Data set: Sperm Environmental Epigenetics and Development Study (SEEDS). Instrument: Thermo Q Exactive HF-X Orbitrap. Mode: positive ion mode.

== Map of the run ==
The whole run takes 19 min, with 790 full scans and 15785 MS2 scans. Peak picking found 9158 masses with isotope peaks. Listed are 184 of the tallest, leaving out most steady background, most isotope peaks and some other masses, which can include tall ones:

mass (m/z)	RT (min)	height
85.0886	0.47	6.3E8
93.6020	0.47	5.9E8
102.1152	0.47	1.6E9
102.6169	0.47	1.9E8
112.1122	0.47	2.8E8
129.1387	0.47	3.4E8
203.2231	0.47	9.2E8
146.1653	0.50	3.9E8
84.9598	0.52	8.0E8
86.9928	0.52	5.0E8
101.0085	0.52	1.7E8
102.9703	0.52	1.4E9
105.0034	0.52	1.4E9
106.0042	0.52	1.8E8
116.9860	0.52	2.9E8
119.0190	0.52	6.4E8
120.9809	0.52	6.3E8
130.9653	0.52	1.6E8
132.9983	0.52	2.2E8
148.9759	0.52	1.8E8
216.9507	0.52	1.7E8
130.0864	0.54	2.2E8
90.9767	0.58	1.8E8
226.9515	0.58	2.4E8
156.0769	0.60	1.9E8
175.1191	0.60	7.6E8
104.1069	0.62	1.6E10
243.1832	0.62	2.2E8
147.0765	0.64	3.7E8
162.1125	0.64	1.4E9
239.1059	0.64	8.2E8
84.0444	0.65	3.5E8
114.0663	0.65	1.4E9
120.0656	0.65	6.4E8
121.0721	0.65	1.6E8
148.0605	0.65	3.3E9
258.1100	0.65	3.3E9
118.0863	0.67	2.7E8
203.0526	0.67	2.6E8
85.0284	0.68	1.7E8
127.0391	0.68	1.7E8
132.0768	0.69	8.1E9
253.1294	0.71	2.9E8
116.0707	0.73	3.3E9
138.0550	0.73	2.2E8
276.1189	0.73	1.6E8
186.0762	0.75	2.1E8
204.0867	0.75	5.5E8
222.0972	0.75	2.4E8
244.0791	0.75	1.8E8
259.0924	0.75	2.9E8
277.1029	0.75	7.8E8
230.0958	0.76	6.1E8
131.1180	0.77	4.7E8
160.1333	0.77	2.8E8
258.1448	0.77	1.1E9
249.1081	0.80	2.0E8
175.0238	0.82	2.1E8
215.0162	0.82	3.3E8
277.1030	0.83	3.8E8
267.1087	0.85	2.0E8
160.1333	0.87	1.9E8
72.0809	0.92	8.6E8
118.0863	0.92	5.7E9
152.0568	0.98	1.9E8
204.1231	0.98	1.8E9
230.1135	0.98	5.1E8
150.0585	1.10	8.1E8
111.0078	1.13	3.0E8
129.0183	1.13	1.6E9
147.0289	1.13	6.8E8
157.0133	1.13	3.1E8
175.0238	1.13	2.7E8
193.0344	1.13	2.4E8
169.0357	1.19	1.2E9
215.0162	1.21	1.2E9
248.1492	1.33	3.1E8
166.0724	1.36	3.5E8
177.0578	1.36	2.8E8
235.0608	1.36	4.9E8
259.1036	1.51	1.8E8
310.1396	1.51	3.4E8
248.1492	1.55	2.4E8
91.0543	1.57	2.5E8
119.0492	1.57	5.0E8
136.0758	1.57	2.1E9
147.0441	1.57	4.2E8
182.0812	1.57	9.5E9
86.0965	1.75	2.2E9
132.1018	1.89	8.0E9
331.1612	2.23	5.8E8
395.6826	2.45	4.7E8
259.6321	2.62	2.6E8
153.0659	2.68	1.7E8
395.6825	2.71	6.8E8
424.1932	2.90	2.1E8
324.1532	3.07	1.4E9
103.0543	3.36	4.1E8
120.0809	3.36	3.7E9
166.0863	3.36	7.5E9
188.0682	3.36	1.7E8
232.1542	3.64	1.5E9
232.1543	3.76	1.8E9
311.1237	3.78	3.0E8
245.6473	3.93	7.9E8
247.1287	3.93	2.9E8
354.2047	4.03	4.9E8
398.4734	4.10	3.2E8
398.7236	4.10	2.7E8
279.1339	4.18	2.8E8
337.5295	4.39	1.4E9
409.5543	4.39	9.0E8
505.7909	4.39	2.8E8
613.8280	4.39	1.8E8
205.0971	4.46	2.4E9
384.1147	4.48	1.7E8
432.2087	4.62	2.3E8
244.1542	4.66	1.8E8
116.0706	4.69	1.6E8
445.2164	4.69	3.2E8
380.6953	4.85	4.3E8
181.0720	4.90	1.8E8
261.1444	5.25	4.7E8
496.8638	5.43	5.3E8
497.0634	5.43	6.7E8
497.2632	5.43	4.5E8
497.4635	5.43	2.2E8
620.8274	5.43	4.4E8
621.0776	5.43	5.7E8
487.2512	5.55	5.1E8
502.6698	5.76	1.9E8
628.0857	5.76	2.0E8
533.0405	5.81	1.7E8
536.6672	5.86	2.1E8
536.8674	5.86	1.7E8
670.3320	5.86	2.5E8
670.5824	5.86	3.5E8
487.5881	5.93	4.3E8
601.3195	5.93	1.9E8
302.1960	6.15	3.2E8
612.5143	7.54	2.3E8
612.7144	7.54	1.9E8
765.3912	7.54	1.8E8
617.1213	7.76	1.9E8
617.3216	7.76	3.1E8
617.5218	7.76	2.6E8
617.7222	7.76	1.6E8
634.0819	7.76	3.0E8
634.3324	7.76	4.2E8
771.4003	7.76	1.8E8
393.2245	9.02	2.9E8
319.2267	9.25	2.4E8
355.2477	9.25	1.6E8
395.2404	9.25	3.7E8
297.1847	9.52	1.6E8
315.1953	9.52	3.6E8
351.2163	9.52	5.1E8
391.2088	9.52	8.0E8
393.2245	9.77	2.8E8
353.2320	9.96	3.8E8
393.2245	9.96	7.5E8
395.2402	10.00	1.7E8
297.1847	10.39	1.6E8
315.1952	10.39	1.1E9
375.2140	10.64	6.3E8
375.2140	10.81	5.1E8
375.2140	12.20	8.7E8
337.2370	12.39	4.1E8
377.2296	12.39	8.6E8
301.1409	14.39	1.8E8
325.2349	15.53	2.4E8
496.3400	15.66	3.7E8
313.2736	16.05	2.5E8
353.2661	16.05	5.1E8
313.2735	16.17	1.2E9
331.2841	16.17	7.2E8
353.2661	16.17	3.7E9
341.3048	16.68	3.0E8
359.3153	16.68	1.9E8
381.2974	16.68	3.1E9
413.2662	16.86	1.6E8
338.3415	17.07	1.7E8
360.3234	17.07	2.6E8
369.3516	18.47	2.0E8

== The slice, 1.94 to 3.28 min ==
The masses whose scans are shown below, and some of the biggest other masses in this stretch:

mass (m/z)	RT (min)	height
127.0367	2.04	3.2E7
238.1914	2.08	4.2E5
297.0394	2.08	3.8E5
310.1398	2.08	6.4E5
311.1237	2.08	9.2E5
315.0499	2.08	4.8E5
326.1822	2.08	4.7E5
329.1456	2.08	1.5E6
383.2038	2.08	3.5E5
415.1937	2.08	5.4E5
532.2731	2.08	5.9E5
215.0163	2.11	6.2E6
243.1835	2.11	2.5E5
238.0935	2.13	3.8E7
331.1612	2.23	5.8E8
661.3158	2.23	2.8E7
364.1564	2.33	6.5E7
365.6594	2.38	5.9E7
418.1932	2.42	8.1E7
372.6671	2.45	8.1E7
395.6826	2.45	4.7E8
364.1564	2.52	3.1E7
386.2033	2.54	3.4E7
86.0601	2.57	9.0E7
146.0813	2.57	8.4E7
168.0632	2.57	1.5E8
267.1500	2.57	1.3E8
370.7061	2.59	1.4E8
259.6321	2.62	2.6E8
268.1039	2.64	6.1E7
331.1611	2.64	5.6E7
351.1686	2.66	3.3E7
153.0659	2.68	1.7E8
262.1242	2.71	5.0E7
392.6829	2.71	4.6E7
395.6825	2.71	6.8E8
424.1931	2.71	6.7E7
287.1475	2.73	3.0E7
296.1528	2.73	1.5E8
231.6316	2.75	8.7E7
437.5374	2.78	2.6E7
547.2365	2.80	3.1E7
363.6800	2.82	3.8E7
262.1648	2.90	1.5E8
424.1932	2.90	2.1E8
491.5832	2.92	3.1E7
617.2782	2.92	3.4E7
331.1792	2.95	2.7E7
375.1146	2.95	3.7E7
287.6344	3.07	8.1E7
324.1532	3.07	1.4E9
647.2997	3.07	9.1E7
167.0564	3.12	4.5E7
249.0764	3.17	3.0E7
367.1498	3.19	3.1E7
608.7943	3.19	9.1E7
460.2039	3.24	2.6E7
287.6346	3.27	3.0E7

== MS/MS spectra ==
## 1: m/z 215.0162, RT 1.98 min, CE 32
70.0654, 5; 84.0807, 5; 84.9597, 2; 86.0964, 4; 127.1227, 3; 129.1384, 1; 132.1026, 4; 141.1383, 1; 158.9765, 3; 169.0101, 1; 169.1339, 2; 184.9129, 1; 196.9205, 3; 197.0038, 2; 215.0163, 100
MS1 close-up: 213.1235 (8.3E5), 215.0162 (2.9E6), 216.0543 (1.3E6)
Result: Reads as inorganic or metal-containing ion. A better scan would help confirm this.

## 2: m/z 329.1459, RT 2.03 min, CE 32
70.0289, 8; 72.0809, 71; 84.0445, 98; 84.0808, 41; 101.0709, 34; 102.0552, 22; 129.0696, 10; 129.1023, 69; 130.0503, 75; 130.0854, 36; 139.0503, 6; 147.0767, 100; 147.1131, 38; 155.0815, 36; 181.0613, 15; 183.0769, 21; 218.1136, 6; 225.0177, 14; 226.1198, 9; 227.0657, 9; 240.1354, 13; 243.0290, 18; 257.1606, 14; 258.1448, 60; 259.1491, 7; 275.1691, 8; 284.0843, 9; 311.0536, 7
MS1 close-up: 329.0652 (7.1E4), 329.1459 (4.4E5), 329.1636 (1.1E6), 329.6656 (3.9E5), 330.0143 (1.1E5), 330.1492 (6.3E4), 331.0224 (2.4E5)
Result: The ion is C13H21N4O6+.
Peak formulas, by exact mass: 258.1448 C11H20N3O4+ loss of C2HNO2 | 257.1606 C11H21N4O3+ loss of C2O3 | 240.1354 C11H18N3O3+ loss of C2H3NO3 | 227.0657 C9H11N2O5+ | 218.1136 C8H16N3O4+ | 183.0769 C8H11N2O3+ | 181.0613 C8H9N2O3+ | 155.0815 C7H11N2O2+ | 147.1131 C6H15N2O2+ | 147.0767 C5H11N2O3+ | 139.0503 C6H7N2O2+ | 130.0503 C5H8NO3+ | 129.1023 C6H13N2O+ | 129.0696 C10H9+ | 102.0552 C4H8NO2+ | 101.0709 C4H9N2O+ | 84.0808 C5H10N+ | 84.0445 C4H6NO+ | 72.0809 C4H10N+ | 70.0289 C3H4NO+
Chance of each structure: CC(NC(=O)C1CCC(=O)N1)C(=O)NC(CCC(N)=O)C(=O)O as [M+H]+ (in silico) (8%) | Glu-Ala-Gln, CC(NC(=O)C(N)CCC(=O)O)C(=O)NC(CCC(N)=O)C(=O)O as [M+H-H2O]+ (7%) | other (85%)

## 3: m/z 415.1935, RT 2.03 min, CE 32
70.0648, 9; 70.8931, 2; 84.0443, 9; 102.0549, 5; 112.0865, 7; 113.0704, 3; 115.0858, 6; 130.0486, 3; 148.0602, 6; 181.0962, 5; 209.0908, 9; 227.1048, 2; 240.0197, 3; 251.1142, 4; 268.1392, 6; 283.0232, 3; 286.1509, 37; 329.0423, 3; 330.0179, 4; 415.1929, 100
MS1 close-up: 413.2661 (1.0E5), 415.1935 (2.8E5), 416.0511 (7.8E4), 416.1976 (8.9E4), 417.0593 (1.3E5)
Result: Ion formula probably C16H27N6O7+. Another ion of the same compound would help confirm this.
Peak formulas, by exact mass: 415.1929 precursor | 286.1509 C11H20N5O4+ | 268.1392 C10H22NO7+ | 251.1142 C11H15N4O3+ | 227.1048 C11H11N6+ | 209.0908 C8H11N5O2+• | 181.0962 C7H11N5O+• | 148.0602 C5H10NO4+ | 113.0704 C5H9N2O+ | 112.0865 C5H10N3+ | 102.0549 C4H8NO2+ | 84.0443 C4H6NO+ | 70.0648 C4H8N+

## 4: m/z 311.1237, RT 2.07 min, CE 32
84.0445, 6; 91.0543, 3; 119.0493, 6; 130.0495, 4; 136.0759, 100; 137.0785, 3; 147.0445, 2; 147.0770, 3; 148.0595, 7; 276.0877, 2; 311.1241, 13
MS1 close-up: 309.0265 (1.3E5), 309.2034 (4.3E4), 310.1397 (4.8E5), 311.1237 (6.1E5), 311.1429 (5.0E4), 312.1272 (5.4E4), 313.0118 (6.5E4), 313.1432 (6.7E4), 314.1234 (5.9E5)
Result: Likely tyrosylglutamic acid, NC(Cc1ccc(O)cc1)C(=O)NC(CCC(=O)O)C(=O)O or a close isomer (C14H18N2O6, [M+H]+). Likely class: Carboxylic acids and derivatives.
Peak formulas, by exact mass: 311.1241 precursor | 136.0759 C8H10NO+ | 130.0495 C5H8NO3+ | 119.0493 C8H7O+ | 84.0445 C4H6NO+

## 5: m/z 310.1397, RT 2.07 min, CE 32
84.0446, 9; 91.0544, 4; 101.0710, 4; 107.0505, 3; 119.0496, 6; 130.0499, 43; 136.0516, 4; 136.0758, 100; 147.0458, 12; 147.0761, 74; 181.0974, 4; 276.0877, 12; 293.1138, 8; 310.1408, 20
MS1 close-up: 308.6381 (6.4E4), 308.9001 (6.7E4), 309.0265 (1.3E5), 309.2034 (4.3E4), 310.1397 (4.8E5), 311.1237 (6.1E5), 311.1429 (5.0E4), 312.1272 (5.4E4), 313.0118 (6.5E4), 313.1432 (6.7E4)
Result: The ion is C14H20N3O5+. May be an in-source fragment.
Peak formulas, by exact mass: 310.1408 precursor | 293.1138 C14H17N2O5+ loss of NH3 | 147.0761 C5H11N2O3+ | 136.0758 C8H10NO+ | 130.0499 C5H8NO3+ | 119.0496 C8H7O+ | 84.0446 C4H6NO+

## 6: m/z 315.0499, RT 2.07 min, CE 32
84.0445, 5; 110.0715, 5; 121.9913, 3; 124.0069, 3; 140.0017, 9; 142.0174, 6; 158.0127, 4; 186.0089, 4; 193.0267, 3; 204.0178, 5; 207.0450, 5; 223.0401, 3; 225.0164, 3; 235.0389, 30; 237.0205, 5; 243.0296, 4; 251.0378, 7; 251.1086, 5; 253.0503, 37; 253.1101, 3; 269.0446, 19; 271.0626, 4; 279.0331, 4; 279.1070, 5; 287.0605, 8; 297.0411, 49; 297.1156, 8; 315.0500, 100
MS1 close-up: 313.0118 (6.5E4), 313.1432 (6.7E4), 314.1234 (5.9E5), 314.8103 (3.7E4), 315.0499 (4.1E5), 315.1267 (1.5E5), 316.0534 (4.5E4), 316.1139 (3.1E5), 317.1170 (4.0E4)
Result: Reads as metal adduct ion.

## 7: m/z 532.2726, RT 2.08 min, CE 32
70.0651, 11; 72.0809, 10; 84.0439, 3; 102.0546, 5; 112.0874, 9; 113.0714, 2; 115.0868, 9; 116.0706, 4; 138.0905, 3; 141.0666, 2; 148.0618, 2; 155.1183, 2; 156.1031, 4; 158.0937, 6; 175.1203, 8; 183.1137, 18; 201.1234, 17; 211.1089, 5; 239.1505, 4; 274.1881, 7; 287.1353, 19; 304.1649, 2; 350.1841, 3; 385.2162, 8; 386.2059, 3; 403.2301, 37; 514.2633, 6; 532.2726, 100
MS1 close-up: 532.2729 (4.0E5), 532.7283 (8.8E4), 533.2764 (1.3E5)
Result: Likely formula C21H37N7O9 ([M+H]+, ion C21H38N7O9+).
Peak formulas, by exact mass: 532.2726 precursor | 514.2633 C21H36N7O8+ loss of H2O | 403.2301 C16H31N6O6+ | 304.1649 C16H22N3O3+ | 287.1353 C11H19N4O5+ | 274.1881 C11H24N5O3+ | 239.1505 C11H19N4O2+ | 201.1234 C9H17N2O3+ | 183.1137 C9H15N2O2+ | 155.1183 C8H15N2O+ | 148.0618 C6H6N5+ | 141.0666 C6H9N2O2+ | 116.0706 C5H10NO2+ | 115.0868 C5H11N2O+ | 113.0714 C5H9N2O+ | 112.0874 C5H10N3+ | 102.0546 C4H8NO2+ | 84.0439 C4H6NO+ | 72.0809 C4H10N+ | 70.0651 C4H8N+
Chance of each structure for C21H37N7O9 [M+H]+: CC(C)C(NC(=O)C(N)CCC(=O)O)C(=O)NC(CCCNC(=N)N)C(=O)NC(CCC(=O)O)C(=O)O (in silico) (11%) | other (89%)

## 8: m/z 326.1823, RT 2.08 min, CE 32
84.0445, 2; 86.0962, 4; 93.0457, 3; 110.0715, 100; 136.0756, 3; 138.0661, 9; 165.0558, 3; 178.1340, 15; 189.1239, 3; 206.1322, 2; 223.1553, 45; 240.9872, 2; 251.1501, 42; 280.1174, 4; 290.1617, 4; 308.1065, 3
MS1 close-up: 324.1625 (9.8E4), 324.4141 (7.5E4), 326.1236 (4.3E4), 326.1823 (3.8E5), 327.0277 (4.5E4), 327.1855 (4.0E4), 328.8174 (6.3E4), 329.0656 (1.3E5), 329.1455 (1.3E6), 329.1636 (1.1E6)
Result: [M+H]+ of C14H23N5O4; a weak lead is CC(C)CC(NC(=O)C(N)Cc1cnc[nH]1)C(=O)NCC(=O)O or something close to it.
Peak formulas, by exact mass: 251.1501 C12H19N4O2+ loss of C2H5NO2 | 223.1553 C11H19N4O+ | 178.1340 C10H16N3+ | 138.0661 C6H8N3O+ | 110.0715 C5H8N3+ | 86.0962 C5H12N+
Chance of each structure for C14H23N5O4 [M+H]+: CC(C)CC(NC(=O)C(N)Cc1cnc[nH]1)C(=O)NCC(=O)O (18%) | CCC(C)C(NC(=O)C(N)Cc1cnc[nH]1)C(=O)NCC(=O)O (5%) | other (77%)

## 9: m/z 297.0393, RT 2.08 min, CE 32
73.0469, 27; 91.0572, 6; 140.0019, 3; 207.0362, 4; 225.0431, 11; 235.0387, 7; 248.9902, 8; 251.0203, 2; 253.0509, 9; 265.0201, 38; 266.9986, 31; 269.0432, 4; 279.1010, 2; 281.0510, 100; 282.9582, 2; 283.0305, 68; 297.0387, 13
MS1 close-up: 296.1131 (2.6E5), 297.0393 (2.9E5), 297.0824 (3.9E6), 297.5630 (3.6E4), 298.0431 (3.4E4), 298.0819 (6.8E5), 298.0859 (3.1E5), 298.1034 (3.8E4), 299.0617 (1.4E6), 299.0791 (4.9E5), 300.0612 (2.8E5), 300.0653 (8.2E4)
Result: Reads as siloxane background ion. The spectrum may be mixed.

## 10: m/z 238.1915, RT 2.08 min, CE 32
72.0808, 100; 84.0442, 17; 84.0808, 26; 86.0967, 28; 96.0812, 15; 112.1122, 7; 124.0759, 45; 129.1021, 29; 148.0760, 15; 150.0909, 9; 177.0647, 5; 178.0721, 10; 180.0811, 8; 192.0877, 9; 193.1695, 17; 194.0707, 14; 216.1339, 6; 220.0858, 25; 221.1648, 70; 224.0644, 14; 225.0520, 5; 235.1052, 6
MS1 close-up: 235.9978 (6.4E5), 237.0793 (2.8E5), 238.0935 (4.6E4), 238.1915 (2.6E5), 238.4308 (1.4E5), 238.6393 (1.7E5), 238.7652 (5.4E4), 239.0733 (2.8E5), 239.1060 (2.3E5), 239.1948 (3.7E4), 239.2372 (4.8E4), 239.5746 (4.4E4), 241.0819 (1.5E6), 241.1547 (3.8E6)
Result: Ion formula probably C13H24N3O+. The spectrum may be mixed.
Peak formulas, by exact mass: 221.1648 C13H21N2O+ loss of NH3 | 193.1695 C12H21N2+ loss of CH3NO | 150.0909 C9H12NO+ loss of C4H12N2 | 129.1021 C6H13N2O+ | 124.0759 C7H10NO+ | 112.1122 C7H14N+ | 96.0812 C6H10N+ | 86.0967 C5H12N+ | 84.0808 C5H10N+ | 84.0442 C4H6NO+ | 72.0808 C4H10N+

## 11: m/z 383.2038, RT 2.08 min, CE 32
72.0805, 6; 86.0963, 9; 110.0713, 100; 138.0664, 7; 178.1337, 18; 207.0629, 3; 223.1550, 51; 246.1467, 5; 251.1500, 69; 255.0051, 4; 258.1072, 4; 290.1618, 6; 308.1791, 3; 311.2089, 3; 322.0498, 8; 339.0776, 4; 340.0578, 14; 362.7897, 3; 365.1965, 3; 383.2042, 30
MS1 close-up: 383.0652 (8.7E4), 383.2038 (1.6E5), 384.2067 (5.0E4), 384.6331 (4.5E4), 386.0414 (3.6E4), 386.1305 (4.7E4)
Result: Likely formula C16H26N6O5 ([M+H]+, ion C16H27N6O5+). Likely class: Polypeptides.
Peak formulas, by exact mass: 383.2042 precursor | 290.1618 C14H20N5O2+ loss of C2H7NO3 | 251.1500 C12H19N4O2+ | 178.1337 C10H16N3+ | 138.0664 C6H8N3O+ | 110.0713 C5H8N3+ | 86.0963 C5H12N+ | 72.0805 C4H10N+

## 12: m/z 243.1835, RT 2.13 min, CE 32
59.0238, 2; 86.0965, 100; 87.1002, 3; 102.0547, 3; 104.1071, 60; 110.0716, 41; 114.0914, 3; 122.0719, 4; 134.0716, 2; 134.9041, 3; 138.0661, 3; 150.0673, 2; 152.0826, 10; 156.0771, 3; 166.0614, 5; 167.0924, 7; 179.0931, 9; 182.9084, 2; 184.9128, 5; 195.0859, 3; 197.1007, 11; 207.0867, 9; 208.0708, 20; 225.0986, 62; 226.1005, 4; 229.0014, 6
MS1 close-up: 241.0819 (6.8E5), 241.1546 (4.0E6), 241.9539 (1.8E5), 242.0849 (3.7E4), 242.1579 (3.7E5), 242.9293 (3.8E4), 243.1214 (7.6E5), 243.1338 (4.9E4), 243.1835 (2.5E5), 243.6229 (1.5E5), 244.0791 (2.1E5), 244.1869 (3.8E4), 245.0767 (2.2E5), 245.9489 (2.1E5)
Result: Small ions: 110.0716 C5H8N3+, 104.1071 C5H14NO+, 86.0965 C5H12N+. Formula: undetermined. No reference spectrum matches. The spectrum may be mixed.

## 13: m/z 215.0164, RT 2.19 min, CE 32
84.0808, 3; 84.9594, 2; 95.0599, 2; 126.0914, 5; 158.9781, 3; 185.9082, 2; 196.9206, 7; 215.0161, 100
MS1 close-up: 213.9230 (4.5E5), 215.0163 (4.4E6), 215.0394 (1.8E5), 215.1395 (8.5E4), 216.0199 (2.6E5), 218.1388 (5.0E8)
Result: Reads as inorganic or metal-containing ion.

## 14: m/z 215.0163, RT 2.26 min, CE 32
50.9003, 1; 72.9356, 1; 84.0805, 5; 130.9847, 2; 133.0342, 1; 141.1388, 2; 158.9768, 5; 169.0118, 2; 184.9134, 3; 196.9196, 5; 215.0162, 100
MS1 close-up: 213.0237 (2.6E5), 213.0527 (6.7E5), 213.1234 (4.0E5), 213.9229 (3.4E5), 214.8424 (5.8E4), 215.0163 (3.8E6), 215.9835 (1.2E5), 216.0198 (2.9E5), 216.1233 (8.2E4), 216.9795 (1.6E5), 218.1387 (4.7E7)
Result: Reads as inorganic or metal-containing ion. A better scan would help confirm this.

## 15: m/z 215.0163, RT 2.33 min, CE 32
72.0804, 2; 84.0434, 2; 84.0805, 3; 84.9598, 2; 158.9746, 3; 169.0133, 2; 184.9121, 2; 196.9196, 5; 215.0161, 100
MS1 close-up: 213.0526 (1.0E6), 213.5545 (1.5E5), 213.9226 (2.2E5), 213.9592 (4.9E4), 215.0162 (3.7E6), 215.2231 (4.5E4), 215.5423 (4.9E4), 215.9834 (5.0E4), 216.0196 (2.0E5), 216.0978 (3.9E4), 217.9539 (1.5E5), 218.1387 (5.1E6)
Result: Reads as inorganic or metal-containing ion. A better scan would help confirm this.

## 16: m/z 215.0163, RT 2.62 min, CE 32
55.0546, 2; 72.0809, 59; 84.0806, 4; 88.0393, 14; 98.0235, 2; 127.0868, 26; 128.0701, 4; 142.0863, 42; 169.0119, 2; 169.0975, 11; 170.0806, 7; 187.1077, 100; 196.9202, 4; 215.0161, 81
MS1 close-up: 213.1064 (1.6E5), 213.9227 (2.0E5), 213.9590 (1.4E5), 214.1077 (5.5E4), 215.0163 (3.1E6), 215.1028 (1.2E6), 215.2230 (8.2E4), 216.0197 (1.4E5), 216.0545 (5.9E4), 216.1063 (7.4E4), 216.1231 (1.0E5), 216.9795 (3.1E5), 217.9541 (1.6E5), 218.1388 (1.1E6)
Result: Reads as inorganic or metal-containing ion. A better scan would help confirm this.

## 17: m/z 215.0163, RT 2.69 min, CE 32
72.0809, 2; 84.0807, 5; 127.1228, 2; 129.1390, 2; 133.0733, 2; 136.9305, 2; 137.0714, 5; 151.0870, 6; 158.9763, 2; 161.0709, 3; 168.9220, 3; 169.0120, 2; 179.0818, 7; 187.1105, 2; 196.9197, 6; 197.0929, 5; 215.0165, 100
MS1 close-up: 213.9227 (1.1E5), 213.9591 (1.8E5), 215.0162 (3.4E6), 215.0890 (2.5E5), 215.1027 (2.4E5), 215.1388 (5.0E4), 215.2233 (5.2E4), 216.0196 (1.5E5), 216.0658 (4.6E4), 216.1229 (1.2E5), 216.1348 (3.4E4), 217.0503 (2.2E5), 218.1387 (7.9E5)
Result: Mass differences fit CH2O2 to 169.0120. Formula: undetermined. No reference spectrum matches.

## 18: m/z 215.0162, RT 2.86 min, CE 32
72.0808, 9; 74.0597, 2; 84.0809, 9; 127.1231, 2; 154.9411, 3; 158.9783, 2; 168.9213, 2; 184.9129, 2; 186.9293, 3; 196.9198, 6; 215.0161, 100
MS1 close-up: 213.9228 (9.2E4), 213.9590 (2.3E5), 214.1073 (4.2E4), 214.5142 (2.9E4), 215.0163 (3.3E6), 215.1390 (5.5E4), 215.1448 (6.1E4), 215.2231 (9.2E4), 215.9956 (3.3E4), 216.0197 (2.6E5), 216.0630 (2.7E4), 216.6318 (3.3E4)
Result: Formula: undetermined. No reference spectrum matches.

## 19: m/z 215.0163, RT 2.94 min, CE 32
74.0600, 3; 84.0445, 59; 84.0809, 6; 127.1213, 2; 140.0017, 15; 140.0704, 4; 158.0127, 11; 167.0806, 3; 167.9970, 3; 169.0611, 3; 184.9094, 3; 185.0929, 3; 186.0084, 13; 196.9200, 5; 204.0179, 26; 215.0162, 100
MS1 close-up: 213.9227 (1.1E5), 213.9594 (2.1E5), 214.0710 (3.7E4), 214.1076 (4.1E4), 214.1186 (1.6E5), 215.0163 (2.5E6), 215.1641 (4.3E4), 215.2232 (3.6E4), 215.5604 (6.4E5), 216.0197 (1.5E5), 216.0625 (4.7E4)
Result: Formula: undetermined. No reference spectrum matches.

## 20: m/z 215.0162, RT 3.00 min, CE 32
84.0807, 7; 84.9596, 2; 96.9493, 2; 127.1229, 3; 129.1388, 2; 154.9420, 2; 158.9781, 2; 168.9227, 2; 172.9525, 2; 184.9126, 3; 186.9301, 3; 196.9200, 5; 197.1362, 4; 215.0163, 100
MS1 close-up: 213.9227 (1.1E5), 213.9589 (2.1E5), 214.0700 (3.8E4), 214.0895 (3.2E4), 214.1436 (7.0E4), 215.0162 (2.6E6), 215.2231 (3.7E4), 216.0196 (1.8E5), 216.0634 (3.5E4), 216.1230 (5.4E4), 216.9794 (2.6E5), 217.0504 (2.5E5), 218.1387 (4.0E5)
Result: Formula: undetermined. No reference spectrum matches.

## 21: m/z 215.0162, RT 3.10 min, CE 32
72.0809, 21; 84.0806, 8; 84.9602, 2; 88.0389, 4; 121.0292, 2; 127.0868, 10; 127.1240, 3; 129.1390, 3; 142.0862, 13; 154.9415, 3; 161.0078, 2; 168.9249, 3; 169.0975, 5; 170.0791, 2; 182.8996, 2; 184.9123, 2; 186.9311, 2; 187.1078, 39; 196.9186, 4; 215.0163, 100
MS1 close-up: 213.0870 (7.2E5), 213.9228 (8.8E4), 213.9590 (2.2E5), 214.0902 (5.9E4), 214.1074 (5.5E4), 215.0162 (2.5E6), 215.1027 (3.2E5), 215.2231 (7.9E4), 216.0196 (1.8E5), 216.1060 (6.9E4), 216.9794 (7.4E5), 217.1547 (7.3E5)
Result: Formula: undetermined. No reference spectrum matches.

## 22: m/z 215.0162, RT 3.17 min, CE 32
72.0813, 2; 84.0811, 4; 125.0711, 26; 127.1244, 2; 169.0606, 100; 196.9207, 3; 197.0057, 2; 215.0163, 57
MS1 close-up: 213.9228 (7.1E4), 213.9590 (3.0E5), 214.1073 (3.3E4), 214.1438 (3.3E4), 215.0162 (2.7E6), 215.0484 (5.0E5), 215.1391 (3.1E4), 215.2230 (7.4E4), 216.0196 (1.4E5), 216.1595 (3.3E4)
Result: Ion formula probably C6H8NaO7+. This spectrum alone may not be enough to confirm it. Much of the strong signal is not assigned to this ion.

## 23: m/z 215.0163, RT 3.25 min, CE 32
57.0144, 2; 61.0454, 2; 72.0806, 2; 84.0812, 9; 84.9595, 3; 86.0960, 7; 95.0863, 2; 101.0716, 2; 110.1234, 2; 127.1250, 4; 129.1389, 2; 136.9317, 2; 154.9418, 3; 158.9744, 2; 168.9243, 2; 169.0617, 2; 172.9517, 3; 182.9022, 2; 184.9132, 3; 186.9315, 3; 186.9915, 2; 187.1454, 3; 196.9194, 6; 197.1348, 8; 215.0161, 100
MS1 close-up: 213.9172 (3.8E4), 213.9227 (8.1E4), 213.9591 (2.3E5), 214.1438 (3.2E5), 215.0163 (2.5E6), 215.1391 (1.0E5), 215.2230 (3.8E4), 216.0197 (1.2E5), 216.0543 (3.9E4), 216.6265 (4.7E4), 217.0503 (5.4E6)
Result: Formula: undetermined. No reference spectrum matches.

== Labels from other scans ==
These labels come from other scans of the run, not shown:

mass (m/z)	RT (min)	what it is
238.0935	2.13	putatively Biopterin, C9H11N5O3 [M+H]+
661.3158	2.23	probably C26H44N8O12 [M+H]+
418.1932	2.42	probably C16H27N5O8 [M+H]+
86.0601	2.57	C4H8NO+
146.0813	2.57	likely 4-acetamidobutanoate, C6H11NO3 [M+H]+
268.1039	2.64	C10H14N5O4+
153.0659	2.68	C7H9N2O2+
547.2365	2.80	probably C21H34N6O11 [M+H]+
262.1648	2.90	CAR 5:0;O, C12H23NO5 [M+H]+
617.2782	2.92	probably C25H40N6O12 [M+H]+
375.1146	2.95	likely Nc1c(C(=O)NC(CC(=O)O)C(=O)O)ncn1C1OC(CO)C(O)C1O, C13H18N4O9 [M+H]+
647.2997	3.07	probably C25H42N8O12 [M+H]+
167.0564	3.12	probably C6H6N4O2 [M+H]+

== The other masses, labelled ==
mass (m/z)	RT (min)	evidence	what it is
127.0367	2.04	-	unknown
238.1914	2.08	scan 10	tentatively C13H24N3O+ (the spectrum may be mixed)
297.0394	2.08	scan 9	probably a siloxane background ion
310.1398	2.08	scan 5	C14H20N3O5+
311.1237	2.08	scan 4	likely tyrosylglutamic acid or an isomer, C14H18N2O6 [M+H]+
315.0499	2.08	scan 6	probably a metal adduct ion
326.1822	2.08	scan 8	tentatively CC(C)CC(NC(=O)C(N)Cc1cnc[nH]1)C(=O)NCC(=O)O or an isomer, C14H23N5O4 [M+H]+
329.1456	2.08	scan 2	C13H21N4O6+
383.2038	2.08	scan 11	probably C16H26N6O5 [M+H]+
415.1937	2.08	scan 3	tentatively C16H27N6O7+
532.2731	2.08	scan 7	probably C21H37N7O9 [M+H]+
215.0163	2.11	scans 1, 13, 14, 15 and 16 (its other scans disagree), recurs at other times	probably an inorganic or metal-containing ion (perhaps background, or a peak's tail)
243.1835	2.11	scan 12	unknown
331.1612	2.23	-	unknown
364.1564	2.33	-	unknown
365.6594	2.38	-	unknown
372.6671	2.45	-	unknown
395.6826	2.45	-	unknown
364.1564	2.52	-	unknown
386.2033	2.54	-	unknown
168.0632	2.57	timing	probably [M+Na]+ of the molecule that gives 146.0813 (likely 4-acetamidobutanoate)
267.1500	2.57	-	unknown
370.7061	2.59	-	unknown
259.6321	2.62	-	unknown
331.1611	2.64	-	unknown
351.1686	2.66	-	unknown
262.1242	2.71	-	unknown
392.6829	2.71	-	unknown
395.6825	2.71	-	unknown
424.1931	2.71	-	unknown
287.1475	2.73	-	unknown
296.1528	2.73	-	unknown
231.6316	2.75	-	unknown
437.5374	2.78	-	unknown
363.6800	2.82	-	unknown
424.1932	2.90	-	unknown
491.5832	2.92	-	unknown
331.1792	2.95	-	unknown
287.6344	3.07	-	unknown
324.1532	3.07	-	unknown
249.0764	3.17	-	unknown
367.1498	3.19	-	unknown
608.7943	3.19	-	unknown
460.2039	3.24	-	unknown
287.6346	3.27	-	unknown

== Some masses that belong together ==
- At 2.57 min, 2 masses probably come from one molecule, likely 4-acetamidobutanoate (C6H11NO3): 146.0813 [M+H]+ and 168.0632 [M+Na]+.